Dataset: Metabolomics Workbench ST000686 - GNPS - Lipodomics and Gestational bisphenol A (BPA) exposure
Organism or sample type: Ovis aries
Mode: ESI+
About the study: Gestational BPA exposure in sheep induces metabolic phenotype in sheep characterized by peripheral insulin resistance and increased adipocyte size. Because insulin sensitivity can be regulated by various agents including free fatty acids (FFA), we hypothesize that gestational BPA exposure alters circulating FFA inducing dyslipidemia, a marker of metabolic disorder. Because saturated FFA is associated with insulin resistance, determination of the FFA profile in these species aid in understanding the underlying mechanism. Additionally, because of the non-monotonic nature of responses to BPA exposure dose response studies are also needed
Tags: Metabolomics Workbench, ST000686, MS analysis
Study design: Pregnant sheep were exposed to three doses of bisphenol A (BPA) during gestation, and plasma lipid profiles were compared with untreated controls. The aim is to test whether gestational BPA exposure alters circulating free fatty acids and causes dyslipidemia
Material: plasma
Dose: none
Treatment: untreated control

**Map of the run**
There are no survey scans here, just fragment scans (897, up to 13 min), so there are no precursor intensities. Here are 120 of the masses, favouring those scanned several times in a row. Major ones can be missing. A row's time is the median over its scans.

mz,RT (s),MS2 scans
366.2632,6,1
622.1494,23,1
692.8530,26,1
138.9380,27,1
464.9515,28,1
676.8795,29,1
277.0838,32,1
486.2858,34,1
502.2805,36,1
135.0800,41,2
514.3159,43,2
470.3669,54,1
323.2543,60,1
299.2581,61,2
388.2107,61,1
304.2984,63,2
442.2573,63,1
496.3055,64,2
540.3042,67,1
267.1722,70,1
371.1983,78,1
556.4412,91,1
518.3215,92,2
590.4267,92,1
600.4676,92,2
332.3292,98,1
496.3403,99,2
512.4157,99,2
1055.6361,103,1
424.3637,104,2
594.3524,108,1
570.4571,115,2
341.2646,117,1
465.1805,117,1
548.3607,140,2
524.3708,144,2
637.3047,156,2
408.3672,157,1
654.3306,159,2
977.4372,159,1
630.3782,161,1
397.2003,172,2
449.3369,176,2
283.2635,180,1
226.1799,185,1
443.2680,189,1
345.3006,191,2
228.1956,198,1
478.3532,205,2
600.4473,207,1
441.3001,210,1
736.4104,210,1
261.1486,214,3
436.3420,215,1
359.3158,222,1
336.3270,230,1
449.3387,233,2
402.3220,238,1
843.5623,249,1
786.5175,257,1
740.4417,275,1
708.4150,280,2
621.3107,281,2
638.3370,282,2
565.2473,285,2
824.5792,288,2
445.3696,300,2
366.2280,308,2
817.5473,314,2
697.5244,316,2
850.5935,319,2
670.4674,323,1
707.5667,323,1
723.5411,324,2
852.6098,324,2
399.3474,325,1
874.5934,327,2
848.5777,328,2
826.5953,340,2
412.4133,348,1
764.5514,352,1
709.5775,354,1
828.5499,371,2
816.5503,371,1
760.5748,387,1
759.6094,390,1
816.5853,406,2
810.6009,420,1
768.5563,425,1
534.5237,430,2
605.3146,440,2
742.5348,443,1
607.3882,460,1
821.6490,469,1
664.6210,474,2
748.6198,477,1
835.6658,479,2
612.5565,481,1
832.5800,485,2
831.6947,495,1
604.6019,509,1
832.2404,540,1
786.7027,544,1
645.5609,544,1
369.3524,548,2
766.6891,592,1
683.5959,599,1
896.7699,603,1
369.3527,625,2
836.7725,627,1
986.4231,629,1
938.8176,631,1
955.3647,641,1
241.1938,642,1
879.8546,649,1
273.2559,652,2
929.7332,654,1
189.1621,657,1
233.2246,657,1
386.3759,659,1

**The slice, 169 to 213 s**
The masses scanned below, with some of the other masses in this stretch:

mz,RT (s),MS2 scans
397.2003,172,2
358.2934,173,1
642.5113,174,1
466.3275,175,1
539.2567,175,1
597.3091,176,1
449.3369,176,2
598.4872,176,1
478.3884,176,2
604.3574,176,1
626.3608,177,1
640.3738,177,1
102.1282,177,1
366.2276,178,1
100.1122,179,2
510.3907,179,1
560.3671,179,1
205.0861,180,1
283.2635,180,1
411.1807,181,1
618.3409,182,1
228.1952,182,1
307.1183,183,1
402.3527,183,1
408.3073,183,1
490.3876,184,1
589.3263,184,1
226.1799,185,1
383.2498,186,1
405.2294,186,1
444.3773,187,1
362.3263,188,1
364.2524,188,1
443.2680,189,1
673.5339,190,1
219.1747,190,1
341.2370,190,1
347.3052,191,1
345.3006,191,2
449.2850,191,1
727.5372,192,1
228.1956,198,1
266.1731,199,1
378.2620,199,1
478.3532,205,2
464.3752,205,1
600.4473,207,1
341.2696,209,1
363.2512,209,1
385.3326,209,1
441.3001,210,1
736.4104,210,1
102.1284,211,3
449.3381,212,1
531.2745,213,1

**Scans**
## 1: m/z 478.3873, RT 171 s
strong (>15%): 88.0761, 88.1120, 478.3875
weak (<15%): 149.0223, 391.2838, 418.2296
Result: Best ion formula, uncertain: C29H52NO4+.
Assigned peaks: 478.3875 = C29H52NO4+ precursor; 88.1120 = C5H14N+; 88.0761 = C4H10NO+

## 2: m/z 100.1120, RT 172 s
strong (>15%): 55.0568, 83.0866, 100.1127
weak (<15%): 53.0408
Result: Best ion formula, uncertain: C6H14N+. This scan alone may not settle the call. Much of the strong signal is not assigned to this ion.

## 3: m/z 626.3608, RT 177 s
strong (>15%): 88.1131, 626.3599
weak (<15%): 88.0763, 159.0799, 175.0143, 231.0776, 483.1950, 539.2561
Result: Fragments with one fitting formula: 88.1131 C5H14N+, 88.0763 C4H10NO+. Tentative formulas, best first: C36H53NO6P+, score 0.08.

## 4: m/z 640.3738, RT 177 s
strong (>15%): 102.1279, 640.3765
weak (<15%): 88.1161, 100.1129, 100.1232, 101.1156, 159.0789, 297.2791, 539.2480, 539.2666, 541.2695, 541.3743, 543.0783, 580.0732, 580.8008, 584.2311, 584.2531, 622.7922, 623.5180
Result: Fragments with one fitting formula: 102.1279 C6H16N+, 100.1129 C6H14N+.

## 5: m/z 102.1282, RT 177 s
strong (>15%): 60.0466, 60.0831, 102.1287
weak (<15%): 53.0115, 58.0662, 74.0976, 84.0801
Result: Best ion formula, uncertain: C6H16N+.

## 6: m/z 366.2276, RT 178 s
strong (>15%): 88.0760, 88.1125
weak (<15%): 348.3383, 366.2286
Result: Tentative formulas, best first: C20H32NO5+, score 0.57. Under C20H32NO5+: fragments: 88.1125 C5H14N+, 88.0760 C4H10NO+.

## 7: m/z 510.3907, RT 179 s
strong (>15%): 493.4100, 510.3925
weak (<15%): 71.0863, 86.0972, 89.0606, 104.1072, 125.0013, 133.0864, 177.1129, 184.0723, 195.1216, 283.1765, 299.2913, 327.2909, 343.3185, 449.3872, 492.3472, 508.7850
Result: Ion formula C26H57NO6P+; adduct and structure open.

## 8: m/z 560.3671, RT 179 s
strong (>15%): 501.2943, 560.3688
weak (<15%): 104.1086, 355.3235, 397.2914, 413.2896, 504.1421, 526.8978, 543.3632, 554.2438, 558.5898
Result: C27H56NNaO7P+; most likely C27H56NO7P as [M+Na]+. No structure assigned. Likely class: Glycerophospholipids.
Assigned peaks: 560.3688 = C27H56NNaO7P+ precursor; 501.2943 = C24H47NaO7P+ (loss of C3H9N)

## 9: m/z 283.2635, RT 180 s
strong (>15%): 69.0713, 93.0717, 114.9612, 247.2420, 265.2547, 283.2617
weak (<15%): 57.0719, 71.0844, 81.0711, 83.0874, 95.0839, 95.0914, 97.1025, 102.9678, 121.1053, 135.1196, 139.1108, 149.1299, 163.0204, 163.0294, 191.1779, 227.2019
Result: Ion formula C18H35O2+; adduct and structure open. This scan alone may not settle the call.

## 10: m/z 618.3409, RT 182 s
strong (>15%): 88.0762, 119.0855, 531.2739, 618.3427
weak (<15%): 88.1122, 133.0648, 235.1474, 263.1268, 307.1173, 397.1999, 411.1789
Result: Fragments with one fitting formula: 119.0855 C9H11+, 88.1122 C5H14N+, 88.0762 C4H10NO+. Tentative formulas, best first: C30H53NO10P+, score 0.27; C37H48NO7+, score 0.09.

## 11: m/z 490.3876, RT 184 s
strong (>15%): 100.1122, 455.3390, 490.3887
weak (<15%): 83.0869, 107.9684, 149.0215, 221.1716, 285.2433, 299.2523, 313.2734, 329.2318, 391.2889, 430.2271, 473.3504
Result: C30H52NO4+; most likely C30H51NO4 as [M+H]+. No structure assigned.
Assigned peaks: 490.3887 = C30H52NO4+ precursor; 313.2734 = C19H37O3+ (loss of C11H15NO); 100.1122 = C6H14N+

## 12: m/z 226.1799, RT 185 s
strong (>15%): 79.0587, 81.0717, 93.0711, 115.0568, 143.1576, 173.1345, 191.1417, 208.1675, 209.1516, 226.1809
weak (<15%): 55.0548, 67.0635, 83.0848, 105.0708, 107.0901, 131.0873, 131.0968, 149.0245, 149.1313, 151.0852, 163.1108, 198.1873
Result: Ion formula C13H24NO2+; adduct and structure open.

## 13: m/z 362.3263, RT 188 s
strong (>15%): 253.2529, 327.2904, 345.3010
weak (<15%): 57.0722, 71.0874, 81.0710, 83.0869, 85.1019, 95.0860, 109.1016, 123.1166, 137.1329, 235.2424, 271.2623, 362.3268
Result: Likely the lipid MG 17:0 (C20H40O4, [M+NH4]+).
Assigned peaks: 362.3268 = C20H44NO4+ precursor; 345.3010 = C20H41O4+ (loss of NH3); 327.2904 = C20H39O3+ (loss of H2O + NH3); 271.2623 = C17H35O2+ (loss of C3H9NO2); 253.2529 = C17H33O+; 95.0860 = C7H11+; 85.1019 = C6H13+

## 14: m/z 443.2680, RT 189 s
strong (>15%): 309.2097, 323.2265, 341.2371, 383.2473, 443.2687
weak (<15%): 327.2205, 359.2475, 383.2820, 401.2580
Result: Mass differences fit C2H4O2 to 383.2473. Tentative formulas, best first: C20H45O6P2+, score 0.15.

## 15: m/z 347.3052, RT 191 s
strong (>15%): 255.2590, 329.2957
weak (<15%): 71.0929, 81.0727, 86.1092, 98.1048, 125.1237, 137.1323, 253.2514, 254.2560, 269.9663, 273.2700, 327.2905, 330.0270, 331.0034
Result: Mass differences fit H2O to 329.2957. Tentative formulas, best first: C22H39N2O+, score 0.89. The first would be C22H38N2O as [M+H]+.

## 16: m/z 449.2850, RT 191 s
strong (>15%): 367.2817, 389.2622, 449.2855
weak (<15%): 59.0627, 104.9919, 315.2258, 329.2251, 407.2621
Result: Mass differences fit C2H4O2 to 389.2622. Tentative formulas, best first: C21H41N2O8+, score 0.17.

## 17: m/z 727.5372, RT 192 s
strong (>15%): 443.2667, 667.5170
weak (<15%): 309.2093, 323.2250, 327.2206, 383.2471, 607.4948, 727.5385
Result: Mass differences fit C2H4O2 to 667.5170. Tentative formulas, best first: C40H76N2O7P+, score 0.13.

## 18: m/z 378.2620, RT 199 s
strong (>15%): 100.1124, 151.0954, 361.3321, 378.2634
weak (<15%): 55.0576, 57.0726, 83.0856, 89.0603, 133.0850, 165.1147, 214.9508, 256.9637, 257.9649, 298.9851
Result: Best ion formula, uncertain: C22H36NO4+.
Assigned peaks: 378.2634 = C22H36NO4+ precursor; 151.0954 = C6H15O4+; 100.1124 = C6H14N+; 83.0856 = C6H11+
Structure candidates for C22H35NO4 [M+H]+, most likely first: CCCCCCCCOC(=O)c1ccccc1C(=O)OCCN(CC)CC (16%); something else (84%)

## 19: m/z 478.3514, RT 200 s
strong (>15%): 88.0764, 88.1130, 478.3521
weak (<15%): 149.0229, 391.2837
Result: Tentative formulas, best first: C28H48NO5+, score 0.68. The first would be C28H47NO5 as [M+H]+. Under C28H48NO5+: assigned product ions: 391.2837 C24H39O4+, 88.1130 C5H14N+, 88.0764 C4H10NO+.

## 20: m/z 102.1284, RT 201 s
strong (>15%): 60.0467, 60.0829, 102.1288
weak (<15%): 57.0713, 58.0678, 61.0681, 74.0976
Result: Best ion formula, uncertain: C6H16N+.

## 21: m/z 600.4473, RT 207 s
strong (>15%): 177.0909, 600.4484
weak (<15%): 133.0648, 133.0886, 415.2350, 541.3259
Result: Tentative formulas, best first: C33H62NO8+, score 0.31.

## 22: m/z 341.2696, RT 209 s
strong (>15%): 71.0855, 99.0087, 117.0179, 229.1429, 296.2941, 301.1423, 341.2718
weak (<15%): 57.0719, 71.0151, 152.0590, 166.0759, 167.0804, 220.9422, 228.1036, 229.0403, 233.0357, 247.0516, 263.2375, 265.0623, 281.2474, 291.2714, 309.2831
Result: C20H37O4+; most likely C20H36O4 as [M+H]+. No structure assigned. Likely class: Fatty Acyls. Another ion of the same compound would help confirm this.
Assigned peaks: 341.2718 = C20H37O4+ precursor; 281.2474 = C18H33O2+ (loss of C2H4O2); 263.2375 = C18H31O+ (loss of C2H6O3); 229.1429 = C12H21O4+ (loss of C8H16); 117.0179 = C4H5O4+; 99.0087 = C4H3O3+; 71.0855 = C5H11+

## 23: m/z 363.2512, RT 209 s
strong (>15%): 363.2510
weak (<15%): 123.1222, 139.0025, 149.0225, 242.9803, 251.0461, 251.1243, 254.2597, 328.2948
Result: Comes out with scan 22, and together they fit one molecule, C20H36O4, as [M+H]+ there and [M+Na]+ here. The ion is then C20H36NaO4+.

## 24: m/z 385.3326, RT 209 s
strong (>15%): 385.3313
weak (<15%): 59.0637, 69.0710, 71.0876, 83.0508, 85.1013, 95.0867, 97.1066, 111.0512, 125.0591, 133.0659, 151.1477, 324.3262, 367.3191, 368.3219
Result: Best ion formula, uncertain: C23H45O4+. Another ion of the same compound would help confirm this.

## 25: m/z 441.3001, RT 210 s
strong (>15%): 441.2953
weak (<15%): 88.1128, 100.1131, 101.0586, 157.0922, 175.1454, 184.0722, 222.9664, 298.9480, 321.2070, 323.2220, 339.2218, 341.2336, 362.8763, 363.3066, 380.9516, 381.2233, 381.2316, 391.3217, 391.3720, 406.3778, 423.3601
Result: Fragments with one fitting formula: 100.1131 C6H14N+, 88.1128 C5H14N+.

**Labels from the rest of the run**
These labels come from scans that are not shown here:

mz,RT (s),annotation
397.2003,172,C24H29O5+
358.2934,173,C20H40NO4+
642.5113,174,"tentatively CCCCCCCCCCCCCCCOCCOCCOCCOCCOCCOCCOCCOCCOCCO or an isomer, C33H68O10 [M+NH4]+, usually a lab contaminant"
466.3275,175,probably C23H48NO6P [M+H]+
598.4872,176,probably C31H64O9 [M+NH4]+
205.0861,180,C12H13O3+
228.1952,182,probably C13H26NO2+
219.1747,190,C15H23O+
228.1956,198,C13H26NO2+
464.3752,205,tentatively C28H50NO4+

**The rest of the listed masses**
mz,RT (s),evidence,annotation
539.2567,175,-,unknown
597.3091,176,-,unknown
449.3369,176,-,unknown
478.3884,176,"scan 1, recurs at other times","tentatively C29H52NO4+ (perhaps background, or a peak's tail)"
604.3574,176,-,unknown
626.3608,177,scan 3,unknown
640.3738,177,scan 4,unknown
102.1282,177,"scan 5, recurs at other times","tentatively C6H16N+ (perhaps background, or a peak's tail)"
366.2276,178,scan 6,unknown
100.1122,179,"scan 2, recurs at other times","tentatively C6H14N+ (the spectrum may be mixed) (perhaps background, or a peak's tail)"
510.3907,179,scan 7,probably C26H57NO6P+
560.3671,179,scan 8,probably C27H56NO7P [M+Na]+
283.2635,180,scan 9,probably C18H35O2+
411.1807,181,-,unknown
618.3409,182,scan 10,unknown
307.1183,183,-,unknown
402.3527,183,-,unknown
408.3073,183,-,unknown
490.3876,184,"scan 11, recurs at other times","probably C30H51NO4 [M+H]+ (perhaps background, or a peak's tail)"
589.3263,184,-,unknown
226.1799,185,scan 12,probably C13H24NO2+
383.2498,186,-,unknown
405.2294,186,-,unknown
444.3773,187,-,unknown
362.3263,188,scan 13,"likely MG 17:0, C20H40O4 [M+NH4]+"
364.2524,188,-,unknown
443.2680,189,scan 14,unknown
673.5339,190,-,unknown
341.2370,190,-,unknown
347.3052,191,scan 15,unknown
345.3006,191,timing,probably [M+H]+ of the molecule that gives 362.3263 (likely MG 17:0)
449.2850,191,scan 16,unknown
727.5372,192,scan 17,unknown
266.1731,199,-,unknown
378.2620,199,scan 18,tentatively C22H36NO4+
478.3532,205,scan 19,unknown
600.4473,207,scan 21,unknown
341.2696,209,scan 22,probably C20H36O4 [M+H]+
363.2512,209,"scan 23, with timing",probably [M+Na]+ of the molecule that gives 341.2696 (C20H36O4)
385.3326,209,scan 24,tentatively C23H45O4+
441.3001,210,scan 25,unknown
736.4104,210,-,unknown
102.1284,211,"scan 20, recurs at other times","tentatively C6H16N+ (perhaps background, or a peak's tail)"
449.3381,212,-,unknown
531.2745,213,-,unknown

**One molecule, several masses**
- At 188 s, 2 masses probably come from one molecule, likely MG 17:0 (C20H40O4): 362.3263 [M+NH4]+ and 345.3006 [M+H]+.
- At 209 s, 2 masses probably come from one molecule, C20H36O4: 341.2696 [M+H]+ and 363.2512 [M+Na]+.